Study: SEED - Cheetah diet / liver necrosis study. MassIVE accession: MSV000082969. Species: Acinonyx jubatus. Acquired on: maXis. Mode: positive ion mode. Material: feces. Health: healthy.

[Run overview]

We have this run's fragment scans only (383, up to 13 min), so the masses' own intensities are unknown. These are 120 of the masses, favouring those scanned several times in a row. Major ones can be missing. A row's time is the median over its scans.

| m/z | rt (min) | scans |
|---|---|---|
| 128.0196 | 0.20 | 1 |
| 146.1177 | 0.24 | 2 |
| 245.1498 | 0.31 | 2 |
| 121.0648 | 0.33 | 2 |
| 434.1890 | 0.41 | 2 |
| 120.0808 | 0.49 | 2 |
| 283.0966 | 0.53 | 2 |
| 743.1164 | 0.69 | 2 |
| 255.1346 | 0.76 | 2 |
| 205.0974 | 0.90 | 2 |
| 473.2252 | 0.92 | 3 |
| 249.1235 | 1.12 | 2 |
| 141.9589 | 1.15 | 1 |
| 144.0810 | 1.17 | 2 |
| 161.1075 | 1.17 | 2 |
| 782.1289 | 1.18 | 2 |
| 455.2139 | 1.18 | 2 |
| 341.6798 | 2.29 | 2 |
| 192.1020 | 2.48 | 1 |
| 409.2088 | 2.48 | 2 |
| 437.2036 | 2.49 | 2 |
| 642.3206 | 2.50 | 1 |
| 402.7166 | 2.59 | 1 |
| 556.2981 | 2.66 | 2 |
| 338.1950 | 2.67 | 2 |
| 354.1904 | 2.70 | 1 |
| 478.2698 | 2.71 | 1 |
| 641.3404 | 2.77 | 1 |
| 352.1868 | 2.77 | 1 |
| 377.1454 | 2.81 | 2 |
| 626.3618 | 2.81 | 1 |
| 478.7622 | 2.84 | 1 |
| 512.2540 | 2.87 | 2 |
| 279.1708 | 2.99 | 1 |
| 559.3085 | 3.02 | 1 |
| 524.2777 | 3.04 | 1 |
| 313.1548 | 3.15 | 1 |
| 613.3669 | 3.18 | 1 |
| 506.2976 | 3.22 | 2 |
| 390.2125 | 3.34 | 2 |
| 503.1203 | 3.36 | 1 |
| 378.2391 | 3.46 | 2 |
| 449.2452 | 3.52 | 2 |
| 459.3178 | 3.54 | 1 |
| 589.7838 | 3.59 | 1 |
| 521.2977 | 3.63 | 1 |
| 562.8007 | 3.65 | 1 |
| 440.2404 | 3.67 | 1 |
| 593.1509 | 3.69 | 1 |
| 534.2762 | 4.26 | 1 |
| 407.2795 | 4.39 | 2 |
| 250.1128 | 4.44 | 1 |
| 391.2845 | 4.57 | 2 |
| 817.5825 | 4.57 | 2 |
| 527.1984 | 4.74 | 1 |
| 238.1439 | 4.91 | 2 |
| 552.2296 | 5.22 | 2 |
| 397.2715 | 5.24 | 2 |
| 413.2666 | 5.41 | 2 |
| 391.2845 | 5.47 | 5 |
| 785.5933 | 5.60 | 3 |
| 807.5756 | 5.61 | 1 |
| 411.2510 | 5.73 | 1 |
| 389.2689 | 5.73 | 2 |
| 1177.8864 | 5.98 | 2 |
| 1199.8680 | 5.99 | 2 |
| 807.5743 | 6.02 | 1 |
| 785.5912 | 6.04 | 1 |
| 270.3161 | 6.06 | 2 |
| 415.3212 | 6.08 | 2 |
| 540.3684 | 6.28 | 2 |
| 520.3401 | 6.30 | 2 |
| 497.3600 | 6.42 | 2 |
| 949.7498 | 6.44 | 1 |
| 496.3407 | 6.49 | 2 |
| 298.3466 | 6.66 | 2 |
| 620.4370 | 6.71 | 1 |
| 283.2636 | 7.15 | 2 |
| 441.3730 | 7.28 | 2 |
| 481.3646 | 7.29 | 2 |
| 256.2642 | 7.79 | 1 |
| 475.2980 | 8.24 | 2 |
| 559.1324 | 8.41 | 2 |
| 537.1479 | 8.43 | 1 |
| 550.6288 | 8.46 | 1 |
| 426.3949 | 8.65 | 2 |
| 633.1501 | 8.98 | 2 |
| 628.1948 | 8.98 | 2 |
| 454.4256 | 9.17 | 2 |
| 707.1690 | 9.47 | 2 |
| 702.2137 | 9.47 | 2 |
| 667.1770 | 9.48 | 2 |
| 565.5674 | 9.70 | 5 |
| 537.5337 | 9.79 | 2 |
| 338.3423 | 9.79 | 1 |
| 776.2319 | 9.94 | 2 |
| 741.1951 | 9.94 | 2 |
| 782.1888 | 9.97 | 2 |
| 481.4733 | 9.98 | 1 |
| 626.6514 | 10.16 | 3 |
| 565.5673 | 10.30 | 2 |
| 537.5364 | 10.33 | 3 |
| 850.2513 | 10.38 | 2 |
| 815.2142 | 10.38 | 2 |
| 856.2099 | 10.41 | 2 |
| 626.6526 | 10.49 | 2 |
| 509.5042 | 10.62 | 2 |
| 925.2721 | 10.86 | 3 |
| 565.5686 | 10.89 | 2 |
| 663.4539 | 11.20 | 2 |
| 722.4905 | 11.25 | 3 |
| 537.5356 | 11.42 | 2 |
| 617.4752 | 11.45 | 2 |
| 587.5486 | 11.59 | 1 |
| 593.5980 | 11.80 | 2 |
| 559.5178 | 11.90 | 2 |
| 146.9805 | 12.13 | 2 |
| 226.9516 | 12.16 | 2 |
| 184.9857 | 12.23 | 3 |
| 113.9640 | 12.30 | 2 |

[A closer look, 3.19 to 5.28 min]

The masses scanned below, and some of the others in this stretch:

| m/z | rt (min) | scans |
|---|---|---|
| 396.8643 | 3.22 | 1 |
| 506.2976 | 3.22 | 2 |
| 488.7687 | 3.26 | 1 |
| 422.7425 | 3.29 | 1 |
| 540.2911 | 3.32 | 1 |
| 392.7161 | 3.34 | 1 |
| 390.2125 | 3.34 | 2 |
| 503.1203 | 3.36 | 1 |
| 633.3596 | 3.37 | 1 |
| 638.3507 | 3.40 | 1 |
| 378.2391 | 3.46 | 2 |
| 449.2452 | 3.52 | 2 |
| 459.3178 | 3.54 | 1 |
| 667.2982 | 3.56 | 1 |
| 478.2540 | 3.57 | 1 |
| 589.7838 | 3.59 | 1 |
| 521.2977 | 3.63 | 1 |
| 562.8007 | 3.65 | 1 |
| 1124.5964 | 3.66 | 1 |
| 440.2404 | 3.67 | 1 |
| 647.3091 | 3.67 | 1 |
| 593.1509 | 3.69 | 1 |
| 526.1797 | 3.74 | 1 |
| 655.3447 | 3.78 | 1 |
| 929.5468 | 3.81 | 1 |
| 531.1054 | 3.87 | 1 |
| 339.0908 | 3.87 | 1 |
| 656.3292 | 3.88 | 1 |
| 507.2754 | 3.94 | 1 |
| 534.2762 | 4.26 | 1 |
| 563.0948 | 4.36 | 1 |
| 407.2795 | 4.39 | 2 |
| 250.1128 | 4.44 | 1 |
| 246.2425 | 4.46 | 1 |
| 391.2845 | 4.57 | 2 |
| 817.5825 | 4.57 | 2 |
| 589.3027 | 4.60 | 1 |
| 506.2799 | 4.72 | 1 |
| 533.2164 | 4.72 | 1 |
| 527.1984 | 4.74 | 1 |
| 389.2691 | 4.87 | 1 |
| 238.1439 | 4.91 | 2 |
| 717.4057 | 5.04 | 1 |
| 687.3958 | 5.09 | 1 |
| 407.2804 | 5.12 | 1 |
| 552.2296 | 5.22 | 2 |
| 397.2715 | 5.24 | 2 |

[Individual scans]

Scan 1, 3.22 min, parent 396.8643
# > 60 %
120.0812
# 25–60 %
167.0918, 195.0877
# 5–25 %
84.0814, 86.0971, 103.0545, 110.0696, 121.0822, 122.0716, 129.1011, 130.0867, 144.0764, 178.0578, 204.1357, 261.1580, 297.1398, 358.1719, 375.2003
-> By mass alone: 167.0918 C6H15O5+, 144.0764 C5H10N3O2+, 130.0867 C6H12NO2+, 122.0716 C6H8N3+, 120.0812 C8H10N+, 103.0545 C8H7+, 86.0971 C5H12N+, 84.0814 C5H10N+. Possible markers: 120.0812 (phenylalanine immonium).

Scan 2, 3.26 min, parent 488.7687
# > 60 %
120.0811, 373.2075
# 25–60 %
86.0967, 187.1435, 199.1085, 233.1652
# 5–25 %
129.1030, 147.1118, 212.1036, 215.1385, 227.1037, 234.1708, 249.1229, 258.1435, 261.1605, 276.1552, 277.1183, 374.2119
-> By mass alone: 129.1030 C6H13N2O+, 120.0811 C8H10N+, 86.0967 C5H12N+. Possible markers: 120.0811 (phenylalanine immonium), 86.0967 (leucine or isoleucine immonium).

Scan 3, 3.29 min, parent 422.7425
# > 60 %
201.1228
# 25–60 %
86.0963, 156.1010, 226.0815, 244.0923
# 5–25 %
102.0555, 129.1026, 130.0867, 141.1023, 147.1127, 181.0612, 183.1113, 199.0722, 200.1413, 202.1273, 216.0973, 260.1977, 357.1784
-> By mass alone: 147.1127 C6H15N2O2+, 141.1023 C7H13N2O+, 130.0867 C6H12NO2+, 129.1026 C6H13N2O+, 102.0555 C4H8NO2+, 86.0963 C5H12N+. Possible markers: 86.0963 (leucine or isoleucine immonium).

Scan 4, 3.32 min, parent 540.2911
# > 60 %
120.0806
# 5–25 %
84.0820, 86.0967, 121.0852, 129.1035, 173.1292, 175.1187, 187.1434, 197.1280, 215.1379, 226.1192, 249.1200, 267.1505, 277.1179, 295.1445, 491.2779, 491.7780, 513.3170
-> By mass alone: 173.1292 C8H17N2O2+, 120.0806 C8H10N+, 86.0967 C5H12N+. Possible markers: 120.0806 (phenylalanine immonium).

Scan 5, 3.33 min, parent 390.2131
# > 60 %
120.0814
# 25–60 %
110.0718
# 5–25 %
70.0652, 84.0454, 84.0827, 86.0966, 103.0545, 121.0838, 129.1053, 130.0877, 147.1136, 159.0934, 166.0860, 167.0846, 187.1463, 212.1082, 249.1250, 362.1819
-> By mass alone: 147.1136 C6H15N2O2+, 120.0814 C8H10N+, 110.0718 C5H8N3+, 103.0545 C8H7+, 86.0966 C5H12N+, 70.0652 C4H8N+. Possible markers: 120.0814 (phenylalanine immonium), 110.0718 (histidine immonium).

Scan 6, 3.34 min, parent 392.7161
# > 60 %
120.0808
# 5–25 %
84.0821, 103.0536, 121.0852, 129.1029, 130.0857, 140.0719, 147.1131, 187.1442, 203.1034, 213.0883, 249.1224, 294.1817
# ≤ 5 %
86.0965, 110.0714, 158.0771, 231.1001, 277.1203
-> By mass alone: 147.1131 C6H15N2O2+, 129.1029 C6H13N2O+, 120.0808 C8H10N+. Possible markers: 120.0808 (phenylalanine immonium).

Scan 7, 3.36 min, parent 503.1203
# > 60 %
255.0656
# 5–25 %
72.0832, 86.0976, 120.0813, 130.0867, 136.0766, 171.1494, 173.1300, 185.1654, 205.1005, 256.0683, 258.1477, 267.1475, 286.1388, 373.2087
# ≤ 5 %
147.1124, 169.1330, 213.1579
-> By mass alone: 171.1494 C9H19N2O+, 130.0867 C6H12NO2+, 120.0813 C8H10N+. Possible markers: 120.0813 (phenylalanine immonium).

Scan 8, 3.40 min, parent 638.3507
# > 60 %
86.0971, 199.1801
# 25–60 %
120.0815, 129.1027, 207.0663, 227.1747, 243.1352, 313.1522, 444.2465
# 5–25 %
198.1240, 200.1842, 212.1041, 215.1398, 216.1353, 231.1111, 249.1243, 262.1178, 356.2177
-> By mass alone: 129.1027 C6H13N2O+, 120.0815 C8H10N+, 86.0971 C5H12N+. Possible markers: 120.0815 (phenylalanine immonium), 86.0971 (leucine or isoleucine immonium).

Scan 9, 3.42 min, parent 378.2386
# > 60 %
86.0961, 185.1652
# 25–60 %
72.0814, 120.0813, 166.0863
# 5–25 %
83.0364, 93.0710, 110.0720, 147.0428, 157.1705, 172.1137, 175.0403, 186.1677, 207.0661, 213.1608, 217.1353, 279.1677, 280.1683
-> Likely formula C20H31N3O4 ([M+H]+, ion C20H32N3O4+). Likely class: Polypeptides.
Chance of each structure for C20H31N3O4 [M+H]+: Val-Leu-Phe, CC(C)CC(NC(=O)C(N)C(C)C)C(=O)NC(Cc1ccccc1)C(=O)O 0.19; Val-Ile-Phe, CCC(C)C(NC(=O)C(N)C(C)C)C(=O)NC(Cc1ccccc1)C(=O)O 0.08; none of these 0.73
Fragment ions: m/z 72.0814 C4H10N+; m/z 86.0961 C5H12N+; m/z 110.0720 C5H8N3+; m/z 120.0813 C8H10N+; m/z 157.1705 C9H21N2+; m/z 166.0863 C9H12NO2+; m/z 185.1652 C10H21N2O+; m/z 207.0661 C11H11O4+; m/z 213.1608 C11H21N2O2+

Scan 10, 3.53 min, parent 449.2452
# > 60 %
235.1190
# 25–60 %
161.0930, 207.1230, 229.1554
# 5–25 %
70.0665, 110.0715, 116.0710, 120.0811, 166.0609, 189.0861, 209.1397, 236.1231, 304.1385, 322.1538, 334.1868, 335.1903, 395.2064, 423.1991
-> Reads as magnesium adduct ion (MgC17H37N4O8+).

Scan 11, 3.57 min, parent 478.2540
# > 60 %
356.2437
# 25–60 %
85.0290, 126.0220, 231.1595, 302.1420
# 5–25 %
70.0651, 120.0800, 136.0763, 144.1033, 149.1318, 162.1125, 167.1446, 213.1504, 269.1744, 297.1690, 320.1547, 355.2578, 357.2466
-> By mass alone: 162.1125 C7H16NO3+, 136.0763 C8H10NO+, 85.0290 C4H5O2+, 70.0651 C4H8N+.

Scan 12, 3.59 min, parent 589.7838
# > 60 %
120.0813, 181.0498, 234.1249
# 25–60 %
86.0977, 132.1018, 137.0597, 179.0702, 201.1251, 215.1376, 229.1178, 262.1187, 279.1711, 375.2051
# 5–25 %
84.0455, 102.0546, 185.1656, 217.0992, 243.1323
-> By mass alone: 132.1018 C6H14NO2+, 120.0813 C8H10N+, 102.0546 C4H8NO2+. Possible markers: 120.0813 (phenylalanine immonium).

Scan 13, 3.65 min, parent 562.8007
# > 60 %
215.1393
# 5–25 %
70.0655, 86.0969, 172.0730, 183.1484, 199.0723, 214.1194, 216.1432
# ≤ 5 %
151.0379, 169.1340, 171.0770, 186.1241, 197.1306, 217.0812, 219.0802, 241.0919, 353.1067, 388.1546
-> By mass alone: 86.0969 C5H12N+, 70.0655 C4H8N+.

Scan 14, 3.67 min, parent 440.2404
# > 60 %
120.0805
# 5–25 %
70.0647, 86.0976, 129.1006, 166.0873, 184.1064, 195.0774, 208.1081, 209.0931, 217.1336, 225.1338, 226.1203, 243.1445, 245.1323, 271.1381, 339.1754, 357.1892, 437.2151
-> By mass alone: 120.0805 C8H10N+, 70.0647 C4H8N+. Possible markers: 120.0805 (phenylalanine immonium).

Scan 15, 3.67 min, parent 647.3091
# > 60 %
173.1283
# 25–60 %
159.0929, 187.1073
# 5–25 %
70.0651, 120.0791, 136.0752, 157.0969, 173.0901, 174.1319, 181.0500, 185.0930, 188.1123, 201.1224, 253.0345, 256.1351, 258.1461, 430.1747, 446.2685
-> By mass alone: 70.0651 C4H8N+.

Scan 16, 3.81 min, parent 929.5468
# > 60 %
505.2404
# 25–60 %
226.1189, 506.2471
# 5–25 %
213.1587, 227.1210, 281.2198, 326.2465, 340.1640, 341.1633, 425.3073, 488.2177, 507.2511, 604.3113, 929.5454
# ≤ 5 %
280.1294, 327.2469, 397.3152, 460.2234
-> Likely formula C45H72N10O11 ([M+H]+, ion C45H73N10O11+).
Fragment ions: m/z 226.1189 C10H16N3O3+; m/z 280.1294 C13H18N3O4+; m/z 327.2469 C10H31N8O4+; m/z 340.1640 C15H18N9O+; m/z 929.5454 C45H73N10O11+ precursor

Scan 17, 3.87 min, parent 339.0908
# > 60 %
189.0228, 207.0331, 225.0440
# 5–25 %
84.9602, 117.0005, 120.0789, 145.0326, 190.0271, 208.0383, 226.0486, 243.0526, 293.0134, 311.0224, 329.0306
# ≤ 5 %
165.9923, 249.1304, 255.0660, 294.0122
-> Reads as siloxane background ion.

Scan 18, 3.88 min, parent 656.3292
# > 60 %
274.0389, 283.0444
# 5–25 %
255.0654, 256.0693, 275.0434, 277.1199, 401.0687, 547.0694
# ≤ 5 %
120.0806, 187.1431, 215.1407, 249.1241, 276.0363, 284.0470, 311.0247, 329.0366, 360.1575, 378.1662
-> Tentative composition C33H46N5O9+. A better scan would help confirm this.

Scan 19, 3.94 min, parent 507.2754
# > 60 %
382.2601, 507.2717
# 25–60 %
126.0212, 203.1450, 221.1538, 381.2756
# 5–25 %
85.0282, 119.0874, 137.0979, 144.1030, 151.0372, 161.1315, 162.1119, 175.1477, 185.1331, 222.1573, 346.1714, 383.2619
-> Tentative composition C23H43N2O8S+.
Fragment ions: m/z 85.0282 C4H5O2+; m/z 144.1030 C7H14NO2+; m/z 162.1119 C7H16NO3+; m/z 175.1477 C13H19+; m/z 185.1331 C14H17+; m/z 221.1538 C14H21O2+; m/z 381.2756 C21H37N2O4+; m/z 382.2601 C21H36NO5+; m/z 507.2717 C23H43N2O8S+ precursor

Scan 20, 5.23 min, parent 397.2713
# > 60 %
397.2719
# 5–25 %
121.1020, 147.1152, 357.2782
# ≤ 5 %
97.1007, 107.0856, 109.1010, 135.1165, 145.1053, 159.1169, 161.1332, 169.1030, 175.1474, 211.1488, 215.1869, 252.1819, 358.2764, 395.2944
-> Composition C24H38NaO3+; not identified further.
Fragment ions: m/z 97.1007 C7H13+; m/z 107.0856 C8H11+; m/z 109.1010 C8H13+; m/z 121.1020 C9H13+; m/z 135.1165 C10H15+; m/z 159.1169 C12H15+; m/z 161.1332 C12H17+; m/z 175.1474 C13H19+; m/z 211.1488 C16H19+; m/z 397.2719 C24H38NaO3+ precursor

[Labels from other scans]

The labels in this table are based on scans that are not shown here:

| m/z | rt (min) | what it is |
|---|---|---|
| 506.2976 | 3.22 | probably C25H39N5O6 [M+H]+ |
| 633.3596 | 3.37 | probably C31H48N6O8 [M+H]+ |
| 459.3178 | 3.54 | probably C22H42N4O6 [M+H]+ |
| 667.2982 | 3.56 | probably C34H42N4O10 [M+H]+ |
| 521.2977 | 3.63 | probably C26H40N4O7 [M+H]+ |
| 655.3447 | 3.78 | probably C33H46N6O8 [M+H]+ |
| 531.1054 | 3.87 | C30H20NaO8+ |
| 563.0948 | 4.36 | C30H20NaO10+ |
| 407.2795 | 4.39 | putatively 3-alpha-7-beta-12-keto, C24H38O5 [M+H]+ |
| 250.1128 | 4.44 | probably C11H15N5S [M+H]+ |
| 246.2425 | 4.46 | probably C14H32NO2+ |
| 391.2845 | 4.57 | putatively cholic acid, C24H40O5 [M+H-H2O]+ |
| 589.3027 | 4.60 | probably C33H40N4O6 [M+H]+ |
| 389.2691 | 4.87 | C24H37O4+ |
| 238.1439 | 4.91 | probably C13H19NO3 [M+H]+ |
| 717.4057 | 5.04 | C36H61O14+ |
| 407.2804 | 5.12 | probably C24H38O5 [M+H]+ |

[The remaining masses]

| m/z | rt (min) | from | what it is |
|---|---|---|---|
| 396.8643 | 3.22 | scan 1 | no label |
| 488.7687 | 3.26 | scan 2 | no label |
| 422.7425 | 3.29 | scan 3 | no label |
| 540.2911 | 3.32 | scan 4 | no label |
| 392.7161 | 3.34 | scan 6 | no label |
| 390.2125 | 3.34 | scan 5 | no label |
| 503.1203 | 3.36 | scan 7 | no label |
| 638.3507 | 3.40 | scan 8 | no label |
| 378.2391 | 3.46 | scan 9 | probably C20H31N3O4 [M+H]+ |
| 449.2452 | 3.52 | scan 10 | probably a magnesium adduct ion |
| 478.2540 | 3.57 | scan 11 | no label |
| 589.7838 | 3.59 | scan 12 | no label |
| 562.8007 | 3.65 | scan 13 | no label |
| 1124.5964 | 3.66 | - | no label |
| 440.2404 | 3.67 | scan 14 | no label |
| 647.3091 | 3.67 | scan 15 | no label |
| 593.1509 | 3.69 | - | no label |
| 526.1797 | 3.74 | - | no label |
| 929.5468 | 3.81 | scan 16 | probably C45H72N10O11 [M+H]+ |
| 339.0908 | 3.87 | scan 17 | probably a siloxane background ion |
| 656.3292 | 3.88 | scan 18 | tentatively C33H46N5O9+ |
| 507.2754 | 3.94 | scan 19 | tentatively C23H43N2O8S+ |
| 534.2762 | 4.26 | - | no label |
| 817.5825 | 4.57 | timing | probably [2M+H]+ of the molecule that gives 391.2845 (putatively cholic acid) |
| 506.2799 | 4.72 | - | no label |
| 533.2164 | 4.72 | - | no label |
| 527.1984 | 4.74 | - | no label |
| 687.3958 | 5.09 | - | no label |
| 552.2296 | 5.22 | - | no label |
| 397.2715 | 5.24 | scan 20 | C24H38NaO3+ |

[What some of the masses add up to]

- At 4.57 min, 2 masses probably come from one molecule, putatively cholic acid (C24H40O5): 391.2845 [M+H-H2O]+ and 817.5825 [2M+H]+.